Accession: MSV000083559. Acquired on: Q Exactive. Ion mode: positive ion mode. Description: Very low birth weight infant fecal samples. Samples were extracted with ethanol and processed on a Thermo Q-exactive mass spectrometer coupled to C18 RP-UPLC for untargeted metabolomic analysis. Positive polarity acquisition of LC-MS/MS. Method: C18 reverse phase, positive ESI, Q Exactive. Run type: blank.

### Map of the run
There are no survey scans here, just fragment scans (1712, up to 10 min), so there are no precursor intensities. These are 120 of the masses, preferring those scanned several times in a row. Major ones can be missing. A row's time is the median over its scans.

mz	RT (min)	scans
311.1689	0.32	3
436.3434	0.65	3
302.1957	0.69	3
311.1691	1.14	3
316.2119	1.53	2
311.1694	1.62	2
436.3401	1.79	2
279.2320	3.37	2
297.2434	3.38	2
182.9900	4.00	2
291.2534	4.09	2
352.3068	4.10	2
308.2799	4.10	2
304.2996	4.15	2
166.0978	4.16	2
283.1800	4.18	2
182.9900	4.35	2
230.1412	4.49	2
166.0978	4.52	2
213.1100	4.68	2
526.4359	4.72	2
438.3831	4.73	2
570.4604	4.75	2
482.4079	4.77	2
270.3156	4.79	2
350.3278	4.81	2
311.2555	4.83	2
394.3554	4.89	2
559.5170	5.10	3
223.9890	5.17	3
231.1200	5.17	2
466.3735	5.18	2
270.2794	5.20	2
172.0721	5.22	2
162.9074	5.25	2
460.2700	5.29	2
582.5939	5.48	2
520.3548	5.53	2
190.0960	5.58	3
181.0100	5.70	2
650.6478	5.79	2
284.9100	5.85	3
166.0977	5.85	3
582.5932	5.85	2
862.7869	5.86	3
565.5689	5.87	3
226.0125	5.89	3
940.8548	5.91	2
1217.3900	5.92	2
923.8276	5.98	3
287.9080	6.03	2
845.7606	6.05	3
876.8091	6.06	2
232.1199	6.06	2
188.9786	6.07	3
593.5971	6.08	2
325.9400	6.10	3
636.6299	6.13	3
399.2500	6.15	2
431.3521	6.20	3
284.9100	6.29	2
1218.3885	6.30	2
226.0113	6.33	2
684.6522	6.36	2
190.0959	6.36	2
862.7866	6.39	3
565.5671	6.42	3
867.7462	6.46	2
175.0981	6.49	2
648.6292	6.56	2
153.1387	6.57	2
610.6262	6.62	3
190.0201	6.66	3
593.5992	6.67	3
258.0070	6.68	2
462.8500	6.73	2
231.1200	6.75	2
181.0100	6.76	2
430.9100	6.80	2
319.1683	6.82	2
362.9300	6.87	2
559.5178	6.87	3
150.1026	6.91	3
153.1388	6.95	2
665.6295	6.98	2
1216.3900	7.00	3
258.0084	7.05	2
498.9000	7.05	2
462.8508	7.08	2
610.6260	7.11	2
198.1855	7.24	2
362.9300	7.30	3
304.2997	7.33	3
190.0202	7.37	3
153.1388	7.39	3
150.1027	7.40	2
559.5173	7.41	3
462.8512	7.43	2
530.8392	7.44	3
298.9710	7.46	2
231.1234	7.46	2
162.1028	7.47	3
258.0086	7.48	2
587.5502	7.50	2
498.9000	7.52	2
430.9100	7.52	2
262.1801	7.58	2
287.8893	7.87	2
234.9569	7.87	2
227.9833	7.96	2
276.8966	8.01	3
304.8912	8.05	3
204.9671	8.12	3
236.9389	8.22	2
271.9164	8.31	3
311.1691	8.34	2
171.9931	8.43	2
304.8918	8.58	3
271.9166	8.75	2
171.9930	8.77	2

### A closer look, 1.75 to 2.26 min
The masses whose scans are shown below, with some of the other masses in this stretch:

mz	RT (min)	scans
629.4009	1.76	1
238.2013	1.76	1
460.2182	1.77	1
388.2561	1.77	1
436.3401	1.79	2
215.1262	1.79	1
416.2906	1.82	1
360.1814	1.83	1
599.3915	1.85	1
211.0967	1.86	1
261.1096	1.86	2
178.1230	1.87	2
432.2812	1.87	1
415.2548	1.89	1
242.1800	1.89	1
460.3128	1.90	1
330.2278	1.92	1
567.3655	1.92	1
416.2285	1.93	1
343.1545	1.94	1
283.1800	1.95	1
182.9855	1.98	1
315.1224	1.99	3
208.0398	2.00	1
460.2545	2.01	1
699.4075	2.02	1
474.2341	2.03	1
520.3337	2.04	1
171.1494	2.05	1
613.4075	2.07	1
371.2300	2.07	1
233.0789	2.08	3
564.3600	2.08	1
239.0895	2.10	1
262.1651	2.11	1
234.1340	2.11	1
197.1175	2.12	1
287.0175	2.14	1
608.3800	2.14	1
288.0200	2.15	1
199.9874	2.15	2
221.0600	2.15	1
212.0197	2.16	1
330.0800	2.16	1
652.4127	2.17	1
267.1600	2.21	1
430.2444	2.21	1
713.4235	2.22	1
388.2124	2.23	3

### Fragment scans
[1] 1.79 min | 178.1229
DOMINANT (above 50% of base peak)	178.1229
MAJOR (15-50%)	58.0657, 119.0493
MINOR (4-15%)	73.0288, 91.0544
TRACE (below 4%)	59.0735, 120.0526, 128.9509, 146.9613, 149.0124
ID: C11H16NO+; most likely C11H16NO as [M]+. No structure assigned.
Annotated peaks: 178.1229 = precursor; 119.0493 = C8H7O+ (C3H9N lost); 91.0544 = C7H7+ (C4H9NO lost); 58.0657 = C3H8N+
Possible structures for C11H16NO [M]+ (probability): trimethyl(phenacyl)azanium, C[N+](C)(C)CC(=O)c1ccccc1 0.52; not listed 0.48

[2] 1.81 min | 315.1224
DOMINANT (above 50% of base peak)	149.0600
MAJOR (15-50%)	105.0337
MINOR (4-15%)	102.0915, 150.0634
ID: [M+H]+ of C18H18O5, probably Diethylene glycol dibenzoate, O=C(OCCOCCOC(=O)c1ccccc1)c1ccccc1.
Annotated peaks: 149.0600 = C9H9O2+; 105.0337 = C7H5O+ benzoyl
Possible structures for C18H18O5 [M+H]+ (probability): Diethylene glycol dibenzoate, O=C(OCCOCCOC(=O)c1ccccc1)c1ccccc1 0.84; not listed 0.16

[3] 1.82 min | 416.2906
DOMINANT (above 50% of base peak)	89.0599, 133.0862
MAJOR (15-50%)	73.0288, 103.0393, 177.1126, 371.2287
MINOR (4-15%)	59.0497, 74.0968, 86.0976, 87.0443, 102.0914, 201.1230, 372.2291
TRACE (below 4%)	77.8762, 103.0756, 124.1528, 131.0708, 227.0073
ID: Fragments with one fitting formula: 103.0393 C4H7O3+, 89.0599 C4H9O2+, 87.0443 C4H7O2+, 74.0968 C4H12N+, 73.0288 C3H5O2+. Commonly read as 89.0599 (polyethylene glycol unit), though other structures fit. No formula scored well. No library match.

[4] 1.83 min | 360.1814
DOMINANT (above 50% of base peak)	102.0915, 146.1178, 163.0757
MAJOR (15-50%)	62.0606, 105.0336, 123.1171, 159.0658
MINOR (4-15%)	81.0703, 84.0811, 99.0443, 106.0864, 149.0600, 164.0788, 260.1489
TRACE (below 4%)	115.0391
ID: Best ion formula, uncertain: C20H26NO5+.
Annotated peaks: 260.1489 = C12H22NO5+; 163.0757 = C10H11O2+; 159.0658 = C7H11O4+; 149.0600 = C9H9O2+; 123.1171 = C9H15+; 105.0336 = C7H5O+; 99.0443 = C5H7O2+; 81.0703 = C6H9+

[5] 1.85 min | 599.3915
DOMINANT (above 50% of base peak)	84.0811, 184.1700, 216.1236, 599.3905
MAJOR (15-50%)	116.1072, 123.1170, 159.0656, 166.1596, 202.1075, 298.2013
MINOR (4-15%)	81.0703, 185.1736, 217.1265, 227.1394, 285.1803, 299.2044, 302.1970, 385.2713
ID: Best ion formula, uncertain: C31H55N2O9+.
Annotated peaks: 599.3905 = precursor; 385.2713 = C20H37N2O5+; 302.1970 = C15H28NO5+; 298.2013 = C16H28NO4+; 285.1803 = C14H25N2O4+; 227.1394 = C11H19N2O3+; 216.1236 = C10H18NO4+; 202.1075 = C9H16NO4+; 184.1700 = C11H22NO+; 166.1596 = C11H20N+; 159.0656 = C7H11O4+; 123.1170 = C9H15+; 116.1072 = C6H14NO+; 84.0811 = C5H10N+; 81.0703 = C6H9+

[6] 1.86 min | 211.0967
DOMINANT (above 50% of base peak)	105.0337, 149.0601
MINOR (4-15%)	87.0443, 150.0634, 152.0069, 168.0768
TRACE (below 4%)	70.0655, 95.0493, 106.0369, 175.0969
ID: Tentatively 2-(2-Hydroxyethoxy)ethyl benzoate, O=C(OCCOCCO)c1ccccc1 or a related isomer (C11H14O4, [M+H]+).
Annotated peaks: 149.0601 = C9H9O2+ (C2H6O2 lost); 105.0337 = C7H5O+; 87.0443 = C4H7O2+
Possible structures for C11H14O4 [M+H]+ (probability): 2-(2-Hydroxyethoxy)ethyl benzoate, O=C(OCCOCCO)c1ccccc1 0.43; not listed 0.57

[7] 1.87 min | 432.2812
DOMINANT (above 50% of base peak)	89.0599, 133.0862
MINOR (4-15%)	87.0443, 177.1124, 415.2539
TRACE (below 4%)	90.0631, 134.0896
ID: [M+NH4]+ of C18H38O10, probably Nonaethylene glycol, OCCOCCOCCOCCOCCOCCOCCOCCOCCO.
Annotated peaks: 415.2539 = C18H39O10+ (NH3 lost); 177.1124 = C8H17O4+; 133.0862 = C6H13O3+; 89.0599 = C4H9O2+; 87.0443 = C4H7O2+
Possible structures for C18H38O10 [M+NH4]+ (probability): Nonaethylene glycol, OCCOCCOCCOCCOCCOCCOCCOCCOCCO 0.88; not listed 0.12

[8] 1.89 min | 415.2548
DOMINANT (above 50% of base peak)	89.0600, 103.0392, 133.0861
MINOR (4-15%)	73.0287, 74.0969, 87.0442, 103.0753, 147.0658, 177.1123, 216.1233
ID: Appears at about the same time as scan 7, and together they fit one molecule, C18H38O10, as [M+NH4]+ there and [M+H]+ here. [M+H]+ of C18H38O10, probably Nonaethylene glycol, OCCOCCOCCOCCOCCOCCOCCOCCOCCO. Class: Organooxygen compounds.
Annotated peaks: 177.1123 = C8H17O4+; 147.0658 = C6H11O4+; 133.0861 = C6H13O3+; 103.0753 = C5H11O2+; 103.0392 = C4H7O3+; 89.0600 = C4H9O2+; 87.0442 = C4H7O2+; 73.0287 = C3H5O2+
Possible structures for C18H38O10 [M+H]+ (probability): Nonaethylene glycol, OCCOCCOCCOCCOCCOCCOCCOCCOCCO 0.80; not listed 0.20

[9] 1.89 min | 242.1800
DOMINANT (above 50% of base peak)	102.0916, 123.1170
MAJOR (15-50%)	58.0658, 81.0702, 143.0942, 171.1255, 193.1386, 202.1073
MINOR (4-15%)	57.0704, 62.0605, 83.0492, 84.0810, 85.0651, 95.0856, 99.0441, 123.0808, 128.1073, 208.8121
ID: No formula scored well. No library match.

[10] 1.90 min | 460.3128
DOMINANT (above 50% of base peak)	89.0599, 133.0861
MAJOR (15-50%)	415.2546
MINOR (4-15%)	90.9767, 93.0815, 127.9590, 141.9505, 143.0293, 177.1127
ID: [M+NH4]+ of C20H42O10; best candidate, uncertain: PEG-10EO, CCOCCOCCOCCOCCOCCOCCOCCOCCOCCO.
Annotated peaks: 415.2546 = C18H39O10+ (C2H7N lost); 177.1127 = C8H17O4+; 133.0861 = C6H13O3+; 89.0599 = C4H9O2+
Possible structures for C20H42O10 [M+NH4]+ (probability): PEG-10EO, CCOCCOCCOCCOCCOCCOCCOCCOCCOCCO 0.53; not listed 0.47

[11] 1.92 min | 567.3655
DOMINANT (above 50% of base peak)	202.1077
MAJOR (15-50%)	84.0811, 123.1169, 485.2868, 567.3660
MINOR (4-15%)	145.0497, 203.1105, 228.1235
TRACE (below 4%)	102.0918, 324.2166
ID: C30H51N2O8+; most likely C30H50N2O8 as [M+H]+. No structure assigned.
Annotated peaks: 567.3660 = precursor; 485.2868 = C24H41N2O8+ (C6H10 lost); 228.1235 = C11H18NO4+; 202.1077 = C9H16NO4+; 145.0497 = C6H9O4+; 123.1169 = C9H15+; 84.0811 = C5H10N+

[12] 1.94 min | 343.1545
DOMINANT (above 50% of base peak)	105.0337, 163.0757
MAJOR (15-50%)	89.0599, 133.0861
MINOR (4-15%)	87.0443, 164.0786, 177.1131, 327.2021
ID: [M+H]+ of C20H22O5; best candidate, uncertain: Di(propylene glycol) dibenzoate, CC(COCC(C)OC(=O)c1ccccc1)OC(=O)c1ccccc1. Class: Benzene and substituted derivatives.
Annotated peaks: 163.0757 = C10H11O2+; 105.0337 = C7H5O+; 87.0443 = C4H7O2+
Possible structures for C20H22O5 [M+H]+ (probability): Di(propylene glycol) dibenzoate, CC(COCC(C)OC(=O)c1ccccc1)OC(=O)c1ccccc1 0.59; 2-(2-benzoyloxypropoxy)propyl benzoate, CC(COC(=O)c1ccccc1)OCC(C)OC(=O)c1ccccc1 0.11; 3-(3-benzoyloxypropoxy)propyl benzoate, O=C(OCCCOCCCOC(=O)c1ccccc1)c1ccccc1 0.10; 2-(1-benzoyloxypropan-2-yloxy)propyl benzoate, CC(COC(=O)c1ccccc1)OC(C)COC(=O)c1ccccc1 0.09; not listed 0.11

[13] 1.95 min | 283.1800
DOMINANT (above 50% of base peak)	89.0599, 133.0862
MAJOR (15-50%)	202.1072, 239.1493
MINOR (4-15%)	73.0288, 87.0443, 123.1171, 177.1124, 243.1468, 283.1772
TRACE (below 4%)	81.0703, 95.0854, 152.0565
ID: Fragments with one fitting formula: 123.1171 C9H15+, 89.0599 C4H9O2+, 73.0288 C3H5O2+. Commonly read as 89.0599 (polyethylene glycol unit), though other structures fit. No formula scored well. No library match.

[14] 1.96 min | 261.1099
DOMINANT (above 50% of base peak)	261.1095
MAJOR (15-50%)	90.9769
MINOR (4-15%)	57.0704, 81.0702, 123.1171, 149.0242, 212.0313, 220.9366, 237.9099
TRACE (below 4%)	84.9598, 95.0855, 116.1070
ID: Best ion formula, uncertain: C13H18NaO4+. Another ion of the same compound would help confirm this.

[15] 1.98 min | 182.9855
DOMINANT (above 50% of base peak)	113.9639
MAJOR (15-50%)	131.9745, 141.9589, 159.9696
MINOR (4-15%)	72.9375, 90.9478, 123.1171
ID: Reads as inorganic or metal-containing ion.

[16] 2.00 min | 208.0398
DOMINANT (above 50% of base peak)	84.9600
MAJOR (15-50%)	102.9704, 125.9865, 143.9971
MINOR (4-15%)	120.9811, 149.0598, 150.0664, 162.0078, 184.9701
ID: Likely calcium adduct ion: CaC7H10N3O2+.

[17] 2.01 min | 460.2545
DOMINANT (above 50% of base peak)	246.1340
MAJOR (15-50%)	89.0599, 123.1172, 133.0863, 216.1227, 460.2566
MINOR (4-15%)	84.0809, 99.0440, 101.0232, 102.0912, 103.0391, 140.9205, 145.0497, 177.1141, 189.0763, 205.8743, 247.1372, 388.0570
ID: C22H38NO9+; most likely C22H37NO9 as [M+H]+. No structure assigned. This scan alone may not settle the call.
Annotated peaks: 460.2566 = precursor; 246.1340 = C11H20NO5+; 216.1227 = C10H18NO4+; 189.0763 = C8H13O5+; 145.0497 = C6H9O4+; 133.0863 = C6H13O3+; 123.1172 = C9H15+; 103.0391 = C4H7O3+; 102.0912 = C5H12NO+; 101.0232 = C4H5O3+; 99.0440 = C5H7O2+; 89.0599 = C4H9O2+; 84.0809 = C5H10N+
Possible structures for C22H37NO9 [M+H]+ (probability): COC(=O)CCC(=O)OC1CC(C)(C)N(CCOC(=O)CCC(=O)OCCO)C(C)(C)C1 (in silico) 0.15; not listed 0.85

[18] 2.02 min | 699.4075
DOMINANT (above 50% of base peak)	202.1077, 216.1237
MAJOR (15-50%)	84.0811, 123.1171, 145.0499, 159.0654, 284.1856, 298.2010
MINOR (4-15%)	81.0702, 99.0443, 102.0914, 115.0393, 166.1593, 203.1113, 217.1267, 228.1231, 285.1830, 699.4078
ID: Fragments with one fitting formula: 166.1593 C11H20N+, 123.1171 C9H15+, 115.0393 C5H7O3+, 84.0811 C5H10N+, 81.0702 C6H9+. Commonly read as 84.0811 (lysine or pipecolate immonium), though other structures fit. No formula scored well. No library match.

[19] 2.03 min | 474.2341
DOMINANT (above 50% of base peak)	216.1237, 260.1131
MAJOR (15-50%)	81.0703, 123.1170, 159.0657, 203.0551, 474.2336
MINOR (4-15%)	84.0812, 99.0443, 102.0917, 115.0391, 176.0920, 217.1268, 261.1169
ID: Best ion formula, uncertain: C22H36NO10+.
Annotated peaks: 474.2336 = precursor; 260.1131 = C11H18NO6+; 216.1237 = C10H18NO4+; 203.0551 = C8H11O6+; 176.0920 = C7H14NO4+; 159.0657 = C7H11O4+; 123.1170 = C9H15+; 115.0391 = C5H7O3+; 102.0917 = C5H12NO+; 99.0443 = C5H7O2+; 84.0812 = C5H10N+; 81.0703 = C6H9+

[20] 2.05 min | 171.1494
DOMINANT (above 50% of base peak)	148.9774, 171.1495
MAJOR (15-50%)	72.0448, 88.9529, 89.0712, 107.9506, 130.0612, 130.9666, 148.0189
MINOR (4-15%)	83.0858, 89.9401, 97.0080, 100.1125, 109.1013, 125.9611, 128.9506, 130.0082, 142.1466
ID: Best ion formula, uncertain: C9H19N2O+. Some main peaks are unassigned, so the spectrum may be mixed.

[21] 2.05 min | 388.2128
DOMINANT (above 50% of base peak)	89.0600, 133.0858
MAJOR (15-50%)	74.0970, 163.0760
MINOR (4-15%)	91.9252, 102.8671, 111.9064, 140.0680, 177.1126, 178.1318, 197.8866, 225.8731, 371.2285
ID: Best ion formula, uncertain: C22H30NO5+.
Annotated peaks: 163.0760 = C10H11O2+; 74.0970 = C4H12N+

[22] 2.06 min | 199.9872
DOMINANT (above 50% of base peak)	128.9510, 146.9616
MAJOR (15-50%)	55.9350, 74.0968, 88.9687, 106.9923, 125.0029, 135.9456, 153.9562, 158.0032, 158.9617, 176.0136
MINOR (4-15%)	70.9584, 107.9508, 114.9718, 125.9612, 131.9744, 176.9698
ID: Reads as inorganic or metal-containing ion.

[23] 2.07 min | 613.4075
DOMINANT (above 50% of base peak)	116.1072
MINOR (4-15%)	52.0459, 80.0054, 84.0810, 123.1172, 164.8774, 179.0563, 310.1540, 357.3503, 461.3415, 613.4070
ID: C32H57N2O9+; most likely C32H56N2O9 as [M+H]+. No structure assigned. This scan alone may not settle the call.
Annotated peaks: 613.4070 = precursor; 179.0563 = C6H11O6+; 123.1172 = C9H15+; 116.1072 = C6H14NO+; 84.0810 = C5H10N+

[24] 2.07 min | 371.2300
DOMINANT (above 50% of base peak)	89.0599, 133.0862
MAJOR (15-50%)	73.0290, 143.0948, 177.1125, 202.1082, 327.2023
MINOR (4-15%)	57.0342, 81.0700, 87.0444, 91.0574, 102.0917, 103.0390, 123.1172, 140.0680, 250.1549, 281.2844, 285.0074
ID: [M+H]+ of C16H34O9; best candidate, uncertain: Octaethylene glycol, OCCOCCOCCOCCOCCOCCOCCOCCO.
Annotated peaks: 327.2023 = C14H31O8+ (C2H4O lost); 177.1125 = C8H17O4+; 133.0862 = C6H13O3+; 123.1172 = C9H15+; 103.0390 = C4H7O3+; 89.0599 = C4H9O2+; 87.0444 = C4H7O2+; 81.0700 = C6H9+; 73.0290 = C3H5O2+; 57.0342 = C3H5O+
Possible structures for C16H34O9 [M+H]+ (probability): Octaethylene glycol, OCCOCCOCCOCCOCCOCCOCCOCCO 0.63; not listed 0.37

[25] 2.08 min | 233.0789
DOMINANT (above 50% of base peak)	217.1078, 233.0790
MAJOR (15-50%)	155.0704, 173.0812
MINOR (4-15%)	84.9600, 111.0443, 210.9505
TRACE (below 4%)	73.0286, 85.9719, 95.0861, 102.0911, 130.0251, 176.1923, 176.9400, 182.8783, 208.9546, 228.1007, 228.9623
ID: Reads as inorganic or metal-containing ion. This scan alone may not settle the call.

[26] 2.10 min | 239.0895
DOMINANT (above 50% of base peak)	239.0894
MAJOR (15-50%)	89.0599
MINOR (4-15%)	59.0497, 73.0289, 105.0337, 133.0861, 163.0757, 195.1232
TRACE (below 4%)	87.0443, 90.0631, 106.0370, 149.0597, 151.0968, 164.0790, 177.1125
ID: [M+Na]+ of C10H16O5; best candidate, uncertain: Lactone G (AA-DEG), O=C1CCCCC(=O)OCCOCCO1. Another ion of the same compound would help confirm this.
Annotated peaks: 239.0894 = precursor; 163.0757 = C10H11O2+; 151.0968 = C6H15O4+ (C4HNaO lost); 149.0597 = C9H9O2+; 133.0861 = C6H13O3+; 105.0337 = C7H5O+; 89.0599 = C4H9O2+; 87.0443 = C4H7O2+; 73.0289 = C3H5O2+; 59.0497 = C3H7O+

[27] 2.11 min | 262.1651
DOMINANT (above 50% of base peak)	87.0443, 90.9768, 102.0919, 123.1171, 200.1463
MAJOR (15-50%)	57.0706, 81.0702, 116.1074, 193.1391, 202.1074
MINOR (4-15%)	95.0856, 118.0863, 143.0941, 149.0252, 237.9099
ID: Best ion formula, uncertain: C12H24NO5+. This scan alone may not settle the call.
Annotated peaks: 202.1074 = C9H16NO4+ (C3H8O lost); 123.1171 = C9H15+; 118.0863 = C5H12NO2+; 116.1074 = C6H14NO+; 102.0919 = C5H12NO+; 95.0856 = C7H11+; 87.0443 = C4H7O2+; 81.0702 = C6H9+; 57.0706 = C4H9+

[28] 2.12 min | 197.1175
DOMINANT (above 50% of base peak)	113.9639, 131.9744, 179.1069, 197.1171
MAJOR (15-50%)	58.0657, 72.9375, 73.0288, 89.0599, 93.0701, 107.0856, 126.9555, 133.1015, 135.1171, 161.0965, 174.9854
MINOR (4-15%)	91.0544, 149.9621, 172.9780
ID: Ion formula C11H17O3+; adduct and structure open.
Annotated peaks: 197.1171 = precursor; 179.1069 = C11H15O2+ (H2O lost); 161.0965 = C11H13O+ (2 H2O lost); 135.1171 = C10H15+ (CH2O3 lost); 133.1015 = C10H13+ (CH2O2 + H2O lost); 107.0856 = C8H11+ (C3H6O3 lost); 93.0701 = C7H9+; 91.0544 = C7H7+; 73.0288 = C3H5O2+

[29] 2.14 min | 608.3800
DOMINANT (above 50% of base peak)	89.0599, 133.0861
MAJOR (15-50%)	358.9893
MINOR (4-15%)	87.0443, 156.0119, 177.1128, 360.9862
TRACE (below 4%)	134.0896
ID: Fragments with one fitting formula: 89.0599 C4H9O2+, 87.0443 C4H7O2+. Commonly read as 89.0599 (polyethylene glycol unit), though other structures fit. No formula scored well. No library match.

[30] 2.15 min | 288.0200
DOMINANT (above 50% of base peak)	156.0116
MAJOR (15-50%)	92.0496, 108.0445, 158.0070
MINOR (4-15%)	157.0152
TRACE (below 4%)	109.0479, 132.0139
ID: [M+H]+ of C10H10ClN3O3S; best candidate, uncertain: Cc1onc(NS(=O)(=O)c2ccc(N)cc2)c1Cl.
Annotated peaks: 156.0116 = C6H6NO2S+; 108.0445 = C6H6NO+; 92.0496 = C6H6N+
Possible structures for C10H10ClN3O3S [M+H]+ (probability): Cc1onc(NS(=O)(=O)c2ccc(N)cc2)c1Cl 0.67; not listed 0.33

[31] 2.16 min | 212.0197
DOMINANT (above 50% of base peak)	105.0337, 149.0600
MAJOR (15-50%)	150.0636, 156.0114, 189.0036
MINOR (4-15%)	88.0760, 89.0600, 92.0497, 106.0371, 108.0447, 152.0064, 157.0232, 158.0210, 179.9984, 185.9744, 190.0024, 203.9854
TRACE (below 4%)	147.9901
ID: No formula scored well. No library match.

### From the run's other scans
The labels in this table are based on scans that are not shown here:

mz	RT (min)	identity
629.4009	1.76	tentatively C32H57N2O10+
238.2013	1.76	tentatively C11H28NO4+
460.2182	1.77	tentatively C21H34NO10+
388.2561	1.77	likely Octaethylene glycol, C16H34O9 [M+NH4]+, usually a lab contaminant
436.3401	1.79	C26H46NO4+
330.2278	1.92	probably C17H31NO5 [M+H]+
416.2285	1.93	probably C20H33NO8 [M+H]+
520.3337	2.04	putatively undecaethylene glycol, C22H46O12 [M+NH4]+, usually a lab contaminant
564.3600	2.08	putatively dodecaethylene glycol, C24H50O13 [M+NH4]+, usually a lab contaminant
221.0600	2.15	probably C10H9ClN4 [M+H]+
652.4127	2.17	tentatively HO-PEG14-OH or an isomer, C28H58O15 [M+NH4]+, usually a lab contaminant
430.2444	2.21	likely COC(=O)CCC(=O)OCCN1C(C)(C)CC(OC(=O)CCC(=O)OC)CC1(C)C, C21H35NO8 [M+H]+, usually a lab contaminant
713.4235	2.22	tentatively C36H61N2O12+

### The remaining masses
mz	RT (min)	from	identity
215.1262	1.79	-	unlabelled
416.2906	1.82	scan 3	unlabelled
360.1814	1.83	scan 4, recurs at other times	tentatively C20H26NO5+ (perhaps background, or a peak's tail)
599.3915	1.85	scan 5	tentatively C31H55N2O9+
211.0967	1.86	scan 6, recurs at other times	tentatively 2-(2-Hydroxyethoxy)ethyl benzoate or an isomer, C11H14O4 [M+H]+, usually a lab contaminant (perhaps background, or a peak's tail)
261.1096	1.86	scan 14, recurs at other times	tentatively C13H18NaO4+ (perhaps background, or a peak's tail)
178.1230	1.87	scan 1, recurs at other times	probably C11H16NO [M]+ (perhaps background, or a peak's tail)
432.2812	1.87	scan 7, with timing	probably [M+NH4]+ of the molecule that gives 415.2548 (likely Nonaethylene glycol), usually a lab contaminant
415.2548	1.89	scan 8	likely Nonaethylene glycol, C18H38O10 [M+H]+, usually a lab contaminant
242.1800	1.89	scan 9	unlabelled
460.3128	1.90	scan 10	tentatively PEG-10EO, C20H42O10 [M+NH4]+, usually a lab contaminant
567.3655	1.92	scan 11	probably C30H50N2O8 [M+H]+
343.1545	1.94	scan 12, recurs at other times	tentatively Di(propylene glycol) dibenzoate, C20H22O5 [M+H]+, usually a lab contaminant (perhaps background, or a peak's tail)
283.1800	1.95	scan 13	unlabelled
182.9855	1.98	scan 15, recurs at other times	probably an inorganic or metal-containing ion (perhaps background, or a peak's tail)
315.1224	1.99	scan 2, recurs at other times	likely Diethylene glycol dibenzoate, C18H18O5 [M+H]+, usually a lab contaminant (perhaps background, or a peak's tail)
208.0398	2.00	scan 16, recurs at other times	probably a calcium adduct ion (perhaps background, or a peak's tail)
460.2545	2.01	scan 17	probably C22H37NO9 [M+H]+
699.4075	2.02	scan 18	unlabelled
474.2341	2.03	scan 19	tentatively C22H36NO10+
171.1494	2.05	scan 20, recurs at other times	tentatively C9H19N2O+ (the spectrum may be mixed) (perhaps background, or a peak's tail)
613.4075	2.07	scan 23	probably C32H56N2O9 [M+H]+
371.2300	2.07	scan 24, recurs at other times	tentatively Octaethylene glycol, C16H34O9 [M+H]+, usually a lab contaminant (perhaps background, or a peak's tail)
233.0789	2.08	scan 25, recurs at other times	probably an inorganic or metal-containing ion (perhaps background, or a peak's tail)
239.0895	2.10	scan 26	tentatively Lactone G (AA-DEG), C10H16O5 [M+Na]+, usually a lab contaminant
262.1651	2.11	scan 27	tentatively C12H24NO5+
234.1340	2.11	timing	probably [M+NH4]+ of the molecule that gives 239.0895 (tentatively Lactone G (AA-DEG)), usually a lab contaminant
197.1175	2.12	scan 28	C11H17O3+
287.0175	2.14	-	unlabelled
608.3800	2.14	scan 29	unlabelled
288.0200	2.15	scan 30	tentatively Cc1onc(NS(=O)(=O)c2ccc(N)cc2)c1Cl, C10H10ClN3O3S [M+H]+, often an added standard
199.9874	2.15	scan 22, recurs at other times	probably an inorganic or metal-containing ion (perhaps background, or a peak's tail)
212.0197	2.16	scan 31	unlabelled
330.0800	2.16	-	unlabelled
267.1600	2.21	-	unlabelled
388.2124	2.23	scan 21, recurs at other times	tentatively C22H30NO5+ (perhaps background, or a peak's tail)

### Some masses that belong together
- At 1.89 min, 2 masses probably come from one molecule, likely Nonaethylene glycol (C18H38O10), usually a lab contaminant: 415.2548 [M+H]+ and 432.2812 [M+NH4]+.
- At 2.10 min, 2 masses probably come from one molecule, tentatively Lactone G (AA-DEG) (C10H16O5), usually a lab contaminant: 239.0895 [M+Na]+ and 234.1340 [M+NH4]+.